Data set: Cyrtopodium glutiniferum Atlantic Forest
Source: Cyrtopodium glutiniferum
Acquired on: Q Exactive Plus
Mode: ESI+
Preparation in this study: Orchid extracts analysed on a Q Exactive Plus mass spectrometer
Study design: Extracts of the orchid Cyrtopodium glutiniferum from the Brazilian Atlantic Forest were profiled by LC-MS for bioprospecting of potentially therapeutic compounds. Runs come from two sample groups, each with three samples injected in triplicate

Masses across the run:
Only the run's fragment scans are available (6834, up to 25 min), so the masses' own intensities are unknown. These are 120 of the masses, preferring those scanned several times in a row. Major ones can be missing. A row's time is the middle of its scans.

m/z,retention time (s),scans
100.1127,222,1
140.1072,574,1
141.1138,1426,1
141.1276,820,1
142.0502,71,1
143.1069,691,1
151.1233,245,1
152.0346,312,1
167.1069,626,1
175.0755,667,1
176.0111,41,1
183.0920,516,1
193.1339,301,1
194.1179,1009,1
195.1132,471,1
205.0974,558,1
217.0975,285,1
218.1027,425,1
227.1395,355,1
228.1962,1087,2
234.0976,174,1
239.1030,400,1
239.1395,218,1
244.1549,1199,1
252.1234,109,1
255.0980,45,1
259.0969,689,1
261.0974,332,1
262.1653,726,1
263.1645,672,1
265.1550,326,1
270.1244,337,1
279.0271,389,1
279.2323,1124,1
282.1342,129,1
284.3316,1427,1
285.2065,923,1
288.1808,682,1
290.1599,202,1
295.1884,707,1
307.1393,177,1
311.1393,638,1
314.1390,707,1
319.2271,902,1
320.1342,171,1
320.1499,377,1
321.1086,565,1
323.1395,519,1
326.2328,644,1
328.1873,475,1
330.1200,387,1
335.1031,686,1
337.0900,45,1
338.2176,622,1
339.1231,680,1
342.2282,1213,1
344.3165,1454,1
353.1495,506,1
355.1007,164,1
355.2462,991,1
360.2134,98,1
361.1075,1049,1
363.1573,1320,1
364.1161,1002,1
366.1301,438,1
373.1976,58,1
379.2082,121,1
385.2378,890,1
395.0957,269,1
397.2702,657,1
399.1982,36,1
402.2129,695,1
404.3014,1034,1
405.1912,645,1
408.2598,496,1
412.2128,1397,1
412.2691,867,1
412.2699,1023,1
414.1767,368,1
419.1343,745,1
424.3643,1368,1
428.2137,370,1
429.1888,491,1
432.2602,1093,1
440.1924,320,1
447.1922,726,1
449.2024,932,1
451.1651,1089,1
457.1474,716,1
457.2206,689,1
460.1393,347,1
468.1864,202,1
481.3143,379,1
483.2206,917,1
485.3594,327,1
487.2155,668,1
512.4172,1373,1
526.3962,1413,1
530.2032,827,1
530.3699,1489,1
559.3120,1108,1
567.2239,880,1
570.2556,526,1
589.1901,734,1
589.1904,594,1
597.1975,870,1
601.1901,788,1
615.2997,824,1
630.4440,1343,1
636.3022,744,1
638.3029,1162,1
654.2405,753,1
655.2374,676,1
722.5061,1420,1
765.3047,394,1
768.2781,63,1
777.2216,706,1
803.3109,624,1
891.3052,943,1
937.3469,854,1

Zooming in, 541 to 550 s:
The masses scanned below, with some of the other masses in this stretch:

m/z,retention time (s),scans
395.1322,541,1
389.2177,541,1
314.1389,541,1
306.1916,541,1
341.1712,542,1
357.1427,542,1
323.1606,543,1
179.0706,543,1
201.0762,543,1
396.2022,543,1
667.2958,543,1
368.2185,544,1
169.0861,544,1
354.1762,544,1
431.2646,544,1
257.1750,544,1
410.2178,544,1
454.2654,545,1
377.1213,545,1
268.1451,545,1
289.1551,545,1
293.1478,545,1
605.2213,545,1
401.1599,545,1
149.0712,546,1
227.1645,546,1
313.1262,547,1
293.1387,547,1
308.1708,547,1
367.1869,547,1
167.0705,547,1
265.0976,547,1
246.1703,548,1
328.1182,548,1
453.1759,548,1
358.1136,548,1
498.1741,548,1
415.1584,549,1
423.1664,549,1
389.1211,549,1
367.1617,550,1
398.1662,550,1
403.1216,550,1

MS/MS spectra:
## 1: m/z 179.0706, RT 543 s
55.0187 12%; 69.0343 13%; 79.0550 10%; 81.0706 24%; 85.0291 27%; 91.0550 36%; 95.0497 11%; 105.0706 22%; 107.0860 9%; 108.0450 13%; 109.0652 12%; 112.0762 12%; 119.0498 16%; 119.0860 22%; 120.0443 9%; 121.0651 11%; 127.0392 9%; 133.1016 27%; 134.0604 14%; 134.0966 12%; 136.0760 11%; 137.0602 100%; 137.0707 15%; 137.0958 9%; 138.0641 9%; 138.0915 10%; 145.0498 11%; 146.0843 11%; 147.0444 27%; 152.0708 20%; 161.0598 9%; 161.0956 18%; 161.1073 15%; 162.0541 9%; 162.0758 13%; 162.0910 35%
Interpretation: The ion is C10H11O3+. (p = 1.00).
Peak formulas, by exact mass: 55.0187: C3H3O+ | 69.0343: C4H5O+ | 79.0550: C6H7+ | 81.0706: C6H9+ loss of C4H2O3 | 85.0291: C4H5O2+ loss of C6H6O | 91.0550: C7H7+ loss of C3H4O3 | 95.0497: C6H7O+ loss of C4H4O2 | 105.0706: C8H9+ loss of C2H2O3 | 107.0860: C8H11+ loss of C2O3 | 109.0652: C7H9O+ loss of C3H2O2 | 119.0498: C8H7O+ loss of C2H4O2 | 121.0651: C8H9O+ loss of C2H2O2 | 127.0392: C6H7O3+ loss of C4H4 | 137.0602: C8H9O2+ loss of C2H2O | 147.0444: C9H7O2+ loss of CH4O | 161.0598: C10H9O2+ loss of H2O

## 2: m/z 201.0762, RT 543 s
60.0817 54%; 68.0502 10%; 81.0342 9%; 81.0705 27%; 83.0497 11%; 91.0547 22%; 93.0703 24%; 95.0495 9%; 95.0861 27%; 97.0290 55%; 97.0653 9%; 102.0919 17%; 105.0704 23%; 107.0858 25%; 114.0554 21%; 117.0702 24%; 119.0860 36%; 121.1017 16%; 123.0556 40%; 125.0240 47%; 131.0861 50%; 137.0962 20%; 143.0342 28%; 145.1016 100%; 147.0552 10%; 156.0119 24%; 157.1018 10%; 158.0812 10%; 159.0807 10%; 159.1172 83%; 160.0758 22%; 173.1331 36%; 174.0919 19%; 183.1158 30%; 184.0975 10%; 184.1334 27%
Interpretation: Tentative composition C9H13O5+. Another ion of the same compound would help confirm this.

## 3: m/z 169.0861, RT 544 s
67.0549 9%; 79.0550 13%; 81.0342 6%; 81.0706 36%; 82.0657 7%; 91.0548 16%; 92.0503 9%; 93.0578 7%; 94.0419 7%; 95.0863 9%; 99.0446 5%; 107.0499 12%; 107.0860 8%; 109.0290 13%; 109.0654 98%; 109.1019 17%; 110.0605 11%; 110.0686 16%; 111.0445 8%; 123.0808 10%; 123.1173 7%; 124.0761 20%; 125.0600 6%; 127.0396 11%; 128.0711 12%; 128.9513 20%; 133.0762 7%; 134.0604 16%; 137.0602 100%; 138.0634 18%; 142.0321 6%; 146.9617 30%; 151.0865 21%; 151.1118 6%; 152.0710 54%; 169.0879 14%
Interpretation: Likely formula C9H12O3 ([M+H]+, ion C9H13O3+). (p = 0.90).
Ranked candidates for C9H12O3 [M+H]+: 2,6-Dimethoxy-4-methylphenol, COc1cc(C)cc(OC)c1O 9% | methyl 2-methoxycyclohexa-2,5-diene-1-carboxylate, COC(=O)C1C=CCC=C1OC 4% | methyl 6-methyl-2-oxocyclohex-3-ene-1-carboxylate, COC(=O)C1C(=O)C=CCC1C 3% | something else 84%
Peak formulas, by exact mass: 67.0549: C5H7+ | 79.0550: C6H7+ loss of C3H6O3 | 81.0342: C5H5O+ loss of C4H8O2 | 81.0706: C6H9+ loss of C3H4O3 | 91.0548: C7H7+ loss of C2H6O3 | 95.0863: C7H11+ loss of C2H2O3 | 99.0446: C5H7O2+ loss of C4H6O | 107.0499: C7H7O+ loss of C2H6O2 | 107.0860: C8H11+ loss of CH2O3 | 109.0290: C6H5O2+ loss of C3H8O | 109.0654: C7H9O+ loss of C2H4O2 | 111.0445: C6H7O2+ loss of C3H6O | 123.0808: C8H11O+ loss of CH2O2 | 125.0600: C7H9O2+ loss of C2H4O | 127.0396: C6H7O3+ loss of C3H6 | 137.0602: C8H9O2+ loss of CH4O | 169.0879: C9H13O3+ (precursor)

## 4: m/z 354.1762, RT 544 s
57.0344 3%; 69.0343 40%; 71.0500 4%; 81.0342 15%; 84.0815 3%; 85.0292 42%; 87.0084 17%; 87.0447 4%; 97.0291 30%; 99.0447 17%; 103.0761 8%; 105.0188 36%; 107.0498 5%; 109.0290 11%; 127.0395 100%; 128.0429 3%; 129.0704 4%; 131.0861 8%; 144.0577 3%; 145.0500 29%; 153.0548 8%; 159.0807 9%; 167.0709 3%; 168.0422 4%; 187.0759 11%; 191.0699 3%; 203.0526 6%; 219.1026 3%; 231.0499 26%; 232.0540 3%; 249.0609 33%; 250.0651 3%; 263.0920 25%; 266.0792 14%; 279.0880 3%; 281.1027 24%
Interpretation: Likely formula C14H24O9 ([M+NH4]+, ion C14H28NO9+). (p = 0.98).
Peak formulas, by exact mass: 69.0343: C4H5O+ | 81.0342: C5H5O+ | 85.0292: C4H5O2+ | 87.0084: C3H3O3+ | 97.0291: C5H5O2+ | 99.0447: C5H7O2+ | 103.0761: C5H11O2+ | 105.0188: C3H5O4+ | 107.0498: C7H7O+ | 109.0290: C6H5O2+ | 127.0395: C6H7O3+ | 131.0861: C10H11+ | 145.0500: C6H9O4+ | 153.0548: C8H9O3+ | 159.0807: C11H11O+ | 187.0759: C12H11O2+

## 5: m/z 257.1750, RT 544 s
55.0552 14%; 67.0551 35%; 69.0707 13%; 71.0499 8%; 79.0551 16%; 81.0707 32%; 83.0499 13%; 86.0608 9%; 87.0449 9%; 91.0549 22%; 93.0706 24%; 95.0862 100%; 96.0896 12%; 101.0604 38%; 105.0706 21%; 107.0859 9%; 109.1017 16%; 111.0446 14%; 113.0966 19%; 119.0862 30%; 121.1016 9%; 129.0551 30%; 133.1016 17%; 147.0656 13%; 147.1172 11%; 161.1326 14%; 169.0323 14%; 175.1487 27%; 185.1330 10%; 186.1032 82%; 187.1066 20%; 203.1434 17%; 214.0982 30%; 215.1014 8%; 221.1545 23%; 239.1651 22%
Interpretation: The ion is C14H25O4+. (p = 0.99).
Peak formulas, by exact mass: 55.0552: C4H7+ | 67.0551: C5H7+ | 69.0707: C5H9+ | 71.0499: C4H7O+ | 79.0551: C6H7+ | 81.0707: C6H9+ | 83.0499: C5H7O+ | 87.0449: C4H7O2+ | 91.0549: C7H7+ | 93.0706: C7H9+ | 95.0862: C7H11+ | 101.0604: C5H9O2+ | 105.0706: C8H9+ | 107.0859: C8H11+ | 109.1017: C8H13+ | 111.0446: C6H7O2+ | 113.0966: C7H13O+ | 119.0862: C9H11+ | 121.1016: C9H13+ | 129.0551: C6H9O3+ | 133.1016: C10H13+ | 147.0656: C6H11O4+ | 147.1172: C11H15+ | 161.1326: C12H17+ | 175.1487: C13H19+ | 185.1330: C14H17+ | 203.1434: C14H19O+ loss of 3 H2O | 221.1545: C14H21O2+ loss of 2 H2O | 239.1651: C14H23O3+ loss of H2O

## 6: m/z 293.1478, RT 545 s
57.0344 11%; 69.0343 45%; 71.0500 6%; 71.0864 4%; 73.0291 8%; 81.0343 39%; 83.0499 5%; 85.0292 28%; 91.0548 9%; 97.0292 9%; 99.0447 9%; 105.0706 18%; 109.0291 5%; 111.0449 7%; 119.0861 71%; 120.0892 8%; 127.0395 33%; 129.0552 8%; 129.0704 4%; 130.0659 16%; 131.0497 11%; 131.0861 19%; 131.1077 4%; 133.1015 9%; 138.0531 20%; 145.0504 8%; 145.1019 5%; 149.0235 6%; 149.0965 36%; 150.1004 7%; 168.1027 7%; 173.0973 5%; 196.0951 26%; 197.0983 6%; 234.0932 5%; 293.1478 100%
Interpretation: Low-mass fragments fit 149.0965 C10H13O+, 145.0504 C6H9O4+, 133.1015 C10H13+, 131.1077 C7H15O2+, 129.0552 C6H9O3+, 127.0395 C6H7O3+, 119.0861 C9H11+, 111.0449 C6H7O2+, 109.0291 C6H5O2+, 105.0706 C8H9+, 99.0447 C5H7O2+, 97.0292 C5H5O2+, 91.0548 C7H7+, 85.0292 C4H5O2+, 83.0499 C5H7O+, 81.0343 C5H5O+, 73.0291 C3H5O2+, 71.0864 C5H11+. Formula: undetermined. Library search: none.

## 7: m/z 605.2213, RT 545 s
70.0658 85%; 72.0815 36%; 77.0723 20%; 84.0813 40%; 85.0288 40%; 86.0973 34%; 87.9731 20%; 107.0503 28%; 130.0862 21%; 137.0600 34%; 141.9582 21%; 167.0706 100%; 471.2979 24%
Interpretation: Low-mass fragments fit 86.0973 C5H12N+, 85.0288 C4H5O2+, 84.0813 C5H10N+, 72.0815 C4H10N+, 70.0658 C4H8N+. Possible markers: 86.0973 (leucine or isoleucine immonium), 84.0813 (lysine or pipecolate immonium), 70.0658 (proline immonium). Formula: undetermined. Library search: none.

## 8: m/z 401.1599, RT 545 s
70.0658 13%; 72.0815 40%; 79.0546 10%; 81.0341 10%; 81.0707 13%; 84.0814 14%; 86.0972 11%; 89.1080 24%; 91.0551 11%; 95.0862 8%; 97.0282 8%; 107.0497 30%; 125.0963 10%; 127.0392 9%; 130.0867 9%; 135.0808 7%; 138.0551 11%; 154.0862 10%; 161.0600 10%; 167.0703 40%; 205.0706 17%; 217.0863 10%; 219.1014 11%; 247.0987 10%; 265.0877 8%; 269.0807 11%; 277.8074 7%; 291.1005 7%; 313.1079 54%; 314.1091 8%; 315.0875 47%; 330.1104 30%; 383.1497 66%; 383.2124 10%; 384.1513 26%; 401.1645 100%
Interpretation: Mass differences fit H2O to 383.1497. Low-mass fragments fit 135.0808 C9H11O+, 130.0867 C6H12NO2+, 127.0392 C6H7O3+, 125.0963 C8H13O+, 107.0497 C7H7O+, 95.0862 C7H11+, 91.0551 C7H7+, 89.1080 C4H13N2+, 86.0972 C5H12N+, 84.0814 C5H10N+, 81.0707 C6H9+, 81.0341 C5H5O+, 79.0546 C6H7+, 72.0815 C4H10N+, 70.0658 C4H8N+. Possible markers: 91.0551 (benzyl or tropylium), 86.0972 (leucine or isoleucine immonium), 84.0814 (lysine or pipecolate immonium). Formula: undetermined. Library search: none.

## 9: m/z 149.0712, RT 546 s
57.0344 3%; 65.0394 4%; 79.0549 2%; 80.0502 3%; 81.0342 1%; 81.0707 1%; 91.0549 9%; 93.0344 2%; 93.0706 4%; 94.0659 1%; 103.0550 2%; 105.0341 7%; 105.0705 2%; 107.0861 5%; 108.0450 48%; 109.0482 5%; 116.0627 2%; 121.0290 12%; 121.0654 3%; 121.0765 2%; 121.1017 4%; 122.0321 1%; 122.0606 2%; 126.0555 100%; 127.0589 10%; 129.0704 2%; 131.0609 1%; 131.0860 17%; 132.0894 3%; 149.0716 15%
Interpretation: Tentative composition C8H9N2O+. Much of the strong signal is not assigned to this ion.

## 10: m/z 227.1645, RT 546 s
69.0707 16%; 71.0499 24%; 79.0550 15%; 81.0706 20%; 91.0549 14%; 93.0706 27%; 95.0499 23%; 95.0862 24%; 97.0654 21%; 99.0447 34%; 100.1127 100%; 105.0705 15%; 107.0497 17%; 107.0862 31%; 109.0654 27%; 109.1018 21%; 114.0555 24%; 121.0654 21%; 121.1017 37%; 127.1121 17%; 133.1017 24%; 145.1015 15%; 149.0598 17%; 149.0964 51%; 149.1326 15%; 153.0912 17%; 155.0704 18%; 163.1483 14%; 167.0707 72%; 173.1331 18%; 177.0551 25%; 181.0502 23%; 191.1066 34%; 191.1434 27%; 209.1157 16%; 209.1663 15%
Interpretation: Likely formula C13H22O3 ([M+H]+, ion C13H23O3+). (p = 0.96).
Peak formulas, by exact mass: 69.0707: C5H9+ | 71.0499: C4H7O+ | 79.0550: C6H7+ | 81.0706: C6H9+ | 91.0549: C7H7+ | 93.0706: C7H9+ | 95.0499: C6H7O+ | 95.0862: C7H11+ | 97.0654: C6H9O+ | 99.0447: C5H7O2+ | 105.0705: C8H9+ | 107.0497: C7H7O+ | 107.0862: C8H11+ | 109.0654: C7H9O+ | 109.1018: C8H13+ | 121.0654: C8H9O+ | 121.1017: C9H13+ | 127.1121: C8H15O+ | 133.1017: C10H13+ | 145.1015: C11H13+ | 149.0964: C10H13O+ | 149.1326: C11H17+ loss of C2H6O3 | 153.0912: C9H13O2+ loss of C4H10O | 155.0704: C8H11O3+ loss of C5H12 | 163.1483: C12H19+ loss of CH2O2 + H2O | 173.1331: C13H17+ loss of 3 H2O | 191.1434: C13H19O+ loss of 2 H2O

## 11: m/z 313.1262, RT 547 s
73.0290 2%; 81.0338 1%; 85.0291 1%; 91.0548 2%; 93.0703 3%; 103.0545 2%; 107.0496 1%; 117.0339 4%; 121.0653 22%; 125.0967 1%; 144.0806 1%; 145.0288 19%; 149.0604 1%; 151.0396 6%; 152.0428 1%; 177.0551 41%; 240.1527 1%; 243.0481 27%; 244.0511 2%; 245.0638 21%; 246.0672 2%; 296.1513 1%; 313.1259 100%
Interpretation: Likely formula C13H22O7 ([M+Na]+, ion C13H22NaO7+). Another ion of the same compound would help confirm this. (p = 0.91).
Peak formulas, by exact mass: 91.0548: C7H7+ | 93.0703: C7H9+ | 103.0545: C8H7+ | 117.0339: C8H5O+ | 121.0653: C8H9O+ | 145.0288: C9H5O2+ | 151.0396: C8H7O3+ | 177.0551: C10H9O3+ | 243.0481: C8H12NaO7+ loss of C5H10 | 245.0638: C8H14NaO7+ loss of C5H8 | 313.1259: C13H22NaO7+ (precursor)

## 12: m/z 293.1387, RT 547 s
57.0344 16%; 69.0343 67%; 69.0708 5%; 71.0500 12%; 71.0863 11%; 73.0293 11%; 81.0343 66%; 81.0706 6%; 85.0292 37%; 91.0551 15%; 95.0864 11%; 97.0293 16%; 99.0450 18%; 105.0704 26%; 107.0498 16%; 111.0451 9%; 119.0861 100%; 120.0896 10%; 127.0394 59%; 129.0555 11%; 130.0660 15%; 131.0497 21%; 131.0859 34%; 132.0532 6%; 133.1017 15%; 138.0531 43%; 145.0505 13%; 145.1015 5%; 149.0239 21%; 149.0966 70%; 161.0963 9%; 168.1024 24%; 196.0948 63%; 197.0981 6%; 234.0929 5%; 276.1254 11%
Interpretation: Mass differences fit C6H10O5 to 131.0859. Tentative formulas, best first: C16H21O5+, score 0.80. Top candidate: [M+H]+ of C16H20O5. Assuming C16H21O5+: assigned ions: 161.0963 C11H13O+, 149.0966 C10H13O+, 149.0239 C8H5O3+, 145.1015 C11H13+, 145.0505 C6H9O4+, 133.1017 C10H13+, 131.0859 C10H11+, 131.0497 C9H7O+, 129.0555 C6H9O3+, 127.0394 C6H7O3+, 119.0861 C9H11+, 111.0451 C6H7O2+, 107.0498 C7H7O+, 105.0704 C8H9+, 99.0450 C5H7O2+, 97.0293 C5H5O2+, 95.0864 C7H11+, 91.0551 C7H7+, 85.0292 C4H5O2+, 81.0706 C6H9+, 81.0343 C5H5O+, 73.0293 C3H5O2+, 71.0863 C5H11+, 71.0500 C4H7O+, 69.0708 C5H9+, 69.0343 C4H5O+, 57.0344 C3H5O+. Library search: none.

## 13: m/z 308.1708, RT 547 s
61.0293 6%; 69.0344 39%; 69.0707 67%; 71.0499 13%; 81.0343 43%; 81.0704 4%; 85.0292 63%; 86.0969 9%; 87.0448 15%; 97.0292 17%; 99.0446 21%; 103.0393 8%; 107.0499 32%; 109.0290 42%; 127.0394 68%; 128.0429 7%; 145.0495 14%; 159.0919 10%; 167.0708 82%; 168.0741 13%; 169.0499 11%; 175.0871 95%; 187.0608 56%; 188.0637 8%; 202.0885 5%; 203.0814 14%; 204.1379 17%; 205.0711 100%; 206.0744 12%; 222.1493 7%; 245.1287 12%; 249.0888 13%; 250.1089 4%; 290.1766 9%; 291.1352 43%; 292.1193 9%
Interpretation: Elutes with scan 11, and the two masses fit one molecule, C13H22O7, as [M+Na]+ there and [M+NH4]+ here. That would make the ion C13H26NO7+.
Peak formulas, by exact mass: 61.0293: C2H5O2+ | 69.0344: C4H5O+ | 69.0707: C5H9+ | 71.0499: C4H7O+ | 81.0343: C5H5O+ | 81.0704: C6H9+ | 85.0292: C4H5O2+ | 87.0448: C4H7O2+ | 97.0292: C5H5O2+ | 99.0446: C5H7O2+ | 103.0393: C4H7O3+ | 107.0499: C7H7O+ | 109.0290: C6H5O2+ | 127.0394: C6H7O3+ | 145.0495: C6H9O4+ | 167.0708: C9H11O3+ | 169.0499: C8H9O4+ | 205.0711: C8H13O6+

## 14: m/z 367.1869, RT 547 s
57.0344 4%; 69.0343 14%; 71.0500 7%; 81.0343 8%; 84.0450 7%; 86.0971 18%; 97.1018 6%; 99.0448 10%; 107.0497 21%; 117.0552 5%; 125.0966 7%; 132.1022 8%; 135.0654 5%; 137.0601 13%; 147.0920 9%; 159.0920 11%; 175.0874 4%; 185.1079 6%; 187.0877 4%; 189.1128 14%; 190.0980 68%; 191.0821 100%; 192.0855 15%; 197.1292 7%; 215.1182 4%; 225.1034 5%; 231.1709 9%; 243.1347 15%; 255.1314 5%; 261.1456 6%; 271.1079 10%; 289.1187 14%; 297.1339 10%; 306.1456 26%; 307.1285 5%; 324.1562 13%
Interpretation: Low-mass fragments fit 159.0920 C10H11N2+, 147.0920 C9H11N2+, 132.1022 C6H14NO2+, 125.0966 C8H13O+, 107.0497 C7H7O+, 99.0448 C5H7O2+, 97.1018 C7H13+, 86.0971 C5H12N+, 84.0450 C4H6NO+, 81.0343 C5H5O+, 71.0500 C4H7O+, 69.0343 C4H5O+. Possible markers: 86.0971 (leucine or isoleucine immonium). Formula: undetermined. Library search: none.

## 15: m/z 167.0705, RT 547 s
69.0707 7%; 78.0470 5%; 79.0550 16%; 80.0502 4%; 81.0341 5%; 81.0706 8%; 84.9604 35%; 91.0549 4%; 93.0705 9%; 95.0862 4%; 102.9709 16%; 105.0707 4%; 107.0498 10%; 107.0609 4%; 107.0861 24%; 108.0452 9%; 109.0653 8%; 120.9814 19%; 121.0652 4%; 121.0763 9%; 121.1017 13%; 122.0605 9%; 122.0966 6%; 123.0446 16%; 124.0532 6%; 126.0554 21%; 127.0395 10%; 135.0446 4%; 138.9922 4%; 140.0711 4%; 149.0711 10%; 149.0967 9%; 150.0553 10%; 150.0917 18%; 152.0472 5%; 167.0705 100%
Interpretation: Tentative composition C9H11O3+.

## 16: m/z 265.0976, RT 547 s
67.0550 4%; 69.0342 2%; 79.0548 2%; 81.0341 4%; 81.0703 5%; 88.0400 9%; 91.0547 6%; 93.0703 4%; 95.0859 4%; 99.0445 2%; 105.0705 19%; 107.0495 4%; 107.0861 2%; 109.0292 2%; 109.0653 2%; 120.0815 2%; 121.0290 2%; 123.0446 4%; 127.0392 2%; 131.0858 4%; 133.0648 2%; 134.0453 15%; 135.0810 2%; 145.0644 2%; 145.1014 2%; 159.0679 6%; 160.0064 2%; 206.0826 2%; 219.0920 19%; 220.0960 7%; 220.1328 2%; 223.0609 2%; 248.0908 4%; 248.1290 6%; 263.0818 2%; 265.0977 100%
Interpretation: Tentative composition C16H13N2O2+. (p = 0.58).
Peak formulas, by exact mass: 67.0550: C5H7+ | 69.0342: C4H5O+ | 79.0548: C6H7+ | 81.0341: C5H5O+ | 88.0400: C3H6NO2+ | 91.0547: C7H7+ | 99.0445: C5H7O2+ | 105.0705: C8H9+ | 107.0495: C7H7O+ | 109.0292: C6H5O2+ | 121.0290: C7H5O2+ | 123.0446: C7H7O2+ | 133.0648: C9H9O+ | 159.0679: C10H9NO+• | 219.0920: C15H11N2+ loss of CH2O2 | 265.0977: C16H13N2O2+ (precursor)

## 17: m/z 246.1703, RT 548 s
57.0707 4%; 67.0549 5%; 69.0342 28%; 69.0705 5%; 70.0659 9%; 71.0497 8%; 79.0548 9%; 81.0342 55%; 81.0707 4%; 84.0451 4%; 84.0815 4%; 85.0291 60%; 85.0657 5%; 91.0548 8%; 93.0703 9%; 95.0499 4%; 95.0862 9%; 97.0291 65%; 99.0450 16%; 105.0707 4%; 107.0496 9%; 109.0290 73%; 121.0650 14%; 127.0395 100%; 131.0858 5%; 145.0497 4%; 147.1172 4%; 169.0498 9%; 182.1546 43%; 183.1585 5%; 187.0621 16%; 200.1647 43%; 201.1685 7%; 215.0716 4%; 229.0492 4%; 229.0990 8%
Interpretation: The ion is C12H24NO4+. (p = 0.97).
Peak formulas, by exact mass: 57.0707: C4H9+ | 67.0549: C5H7+ | 69.0342: C4H5O+ | 69.0705: C5H9+ | 70.0659: C4H8N+ | 71.0497: C4H7O+ | 79.0548: C6H7+ | 81.0342: C5H5O+ | 81.0707: C6H9+ | 84.0451: C4H6NO+ | 84.0815: C5H10N+ | 85.0291: C4H5O2+ | 85.0657: C5H9O+ | 91.0548: C7H7+ | 93.0703: C7H9+ | 95.0499: C6H7O+ | 95.0862: C7H11+ | 97.0291: C5H5O2+ | 99.0450: C5H7O2+ | 105.0707: C8H9+ | 107.0496: C7H7O+ | 109.0290: C6H5O2+ | 121.0650: C8H9O+ | 127.0395: C6H7O3+ | 131.0858: C10H11+ | 145.0497: C6H9O4+ | 147.1172: C11H15+ | 182.1546: C11H20NO+ loss of CH2O2 + H2O | 200.1647: C11H22NO2+ loss of CH2O2

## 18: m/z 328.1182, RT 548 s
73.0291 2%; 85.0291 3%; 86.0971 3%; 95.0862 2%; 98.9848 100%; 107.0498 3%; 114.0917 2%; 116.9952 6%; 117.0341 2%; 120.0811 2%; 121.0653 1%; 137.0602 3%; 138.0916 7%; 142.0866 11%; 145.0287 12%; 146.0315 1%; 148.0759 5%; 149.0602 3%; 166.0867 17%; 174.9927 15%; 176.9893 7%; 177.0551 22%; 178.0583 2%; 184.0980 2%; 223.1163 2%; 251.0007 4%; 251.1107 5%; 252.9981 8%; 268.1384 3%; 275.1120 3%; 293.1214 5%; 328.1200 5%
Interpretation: Low-mass fragments fit 142.0866 C7H12NO2+, 138.0916 C8H12NO+. Formula: undetermined. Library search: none.

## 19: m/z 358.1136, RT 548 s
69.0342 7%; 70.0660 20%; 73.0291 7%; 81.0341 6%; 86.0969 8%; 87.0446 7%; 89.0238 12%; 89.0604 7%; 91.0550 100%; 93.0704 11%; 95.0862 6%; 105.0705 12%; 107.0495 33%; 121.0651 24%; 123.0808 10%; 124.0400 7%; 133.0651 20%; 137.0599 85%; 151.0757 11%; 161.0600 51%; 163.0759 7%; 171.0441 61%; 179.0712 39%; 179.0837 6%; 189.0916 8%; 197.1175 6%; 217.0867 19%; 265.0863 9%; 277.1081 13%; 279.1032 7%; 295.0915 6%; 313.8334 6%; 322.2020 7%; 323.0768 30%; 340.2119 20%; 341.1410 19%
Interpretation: The ion is C15H20NO9+. (p = 0.95).
Peak formulas, by exact mass: 69.0342: C4H5O+ | 73.0291: C3H5O2+ | 81.0341: C5H5O+ | 87.0446: C4H7O2+ | 89.0238: C3H5O3+ | 89.0604: C4H9O2+ | 91.0550: C7H7+ | 93.0704: C7H9+ | 95.0862: C7H11+ | 105.0705: C8H9+ | 107.0495: C7H7O+ | 121.0651: C8H9O+ | 123.0808: C8H11O+ | 133.0651: C9H9O+ | 137.0599: C8H9O2+ | 151.0757: C9H11O2+ | 161.0600: C10H9O2+ | 163.0759: C10H11O2+ | 171.0441: C11H7O2+ | 179.0712: C10H11O3+ | 189.0916: C12H13O2+ | 197.1175: C11H17O3+ | 217.0867: C13H13O3+

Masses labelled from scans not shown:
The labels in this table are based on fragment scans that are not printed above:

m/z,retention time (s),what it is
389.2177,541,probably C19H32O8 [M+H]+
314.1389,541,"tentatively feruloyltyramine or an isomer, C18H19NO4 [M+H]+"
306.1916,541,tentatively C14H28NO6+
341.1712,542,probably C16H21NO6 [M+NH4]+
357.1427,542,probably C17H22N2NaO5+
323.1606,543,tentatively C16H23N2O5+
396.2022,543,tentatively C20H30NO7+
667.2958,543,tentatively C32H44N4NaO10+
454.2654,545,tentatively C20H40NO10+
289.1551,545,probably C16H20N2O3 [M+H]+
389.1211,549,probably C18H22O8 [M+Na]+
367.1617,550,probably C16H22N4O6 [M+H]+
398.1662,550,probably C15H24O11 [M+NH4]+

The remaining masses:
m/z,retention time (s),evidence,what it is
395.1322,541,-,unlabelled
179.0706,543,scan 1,C10H11O3+
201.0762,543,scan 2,tentatively C9H13O5+
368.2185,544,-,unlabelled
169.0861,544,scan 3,probably C9H12O3 [M+H]+
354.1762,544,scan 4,probably C14H24O9 [M+NH4]+
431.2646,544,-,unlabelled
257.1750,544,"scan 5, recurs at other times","C14H25O4+ (perhaps background, or a peak's tail)"
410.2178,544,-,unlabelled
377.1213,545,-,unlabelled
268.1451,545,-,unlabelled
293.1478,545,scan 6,unlabelled
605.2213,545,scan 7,unlabelled
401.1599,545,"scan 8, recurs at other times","unlabelled (perhaps background, or a peak's tail)"
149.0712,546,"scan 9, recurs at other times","tentatively C8H9N2O+ (the spectrum may be mixed) (perhaps background, or a peak's tail)"
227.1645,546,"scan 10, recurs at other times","probably C13H22O3 [M+H]+ (perhaps background, or a peak's tail)"
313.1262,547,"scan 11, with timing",probably [M+Na]+ of the molecule that gives 308.1708 (C13H22O7)
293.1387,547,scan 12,unlabelled
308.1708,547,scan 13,probably C13H22O7 [M+NH4]+
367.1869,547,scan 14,unlabelled
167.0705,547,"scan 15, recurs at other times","tentatively C9H11O3+ (perhaps background, or a peak's tail)"
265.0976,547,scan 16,tentatively C16H13N2O2+
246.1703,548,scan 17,C12H24NO4+
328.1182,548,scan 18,unlabelled
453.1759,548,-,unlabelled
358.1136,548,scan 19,C15H20NO9+
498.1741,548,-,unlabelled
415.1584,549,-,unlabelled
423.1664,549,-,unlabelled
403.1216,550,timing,probably [M+Na]+ of the molecule that gives 398.1662 (C15H24O11)

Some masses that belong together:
- At 547 s, 2 masses probably come from one molecule, C13H22O7: 308.1708 [M+NH4]+ and 313.1262 [M+Na]+.
- At 550 s, 2 masses probably come from one molecule, C15H24O11: 398.1662 [M+NH4]+ and 403.1216 [M+Na]+.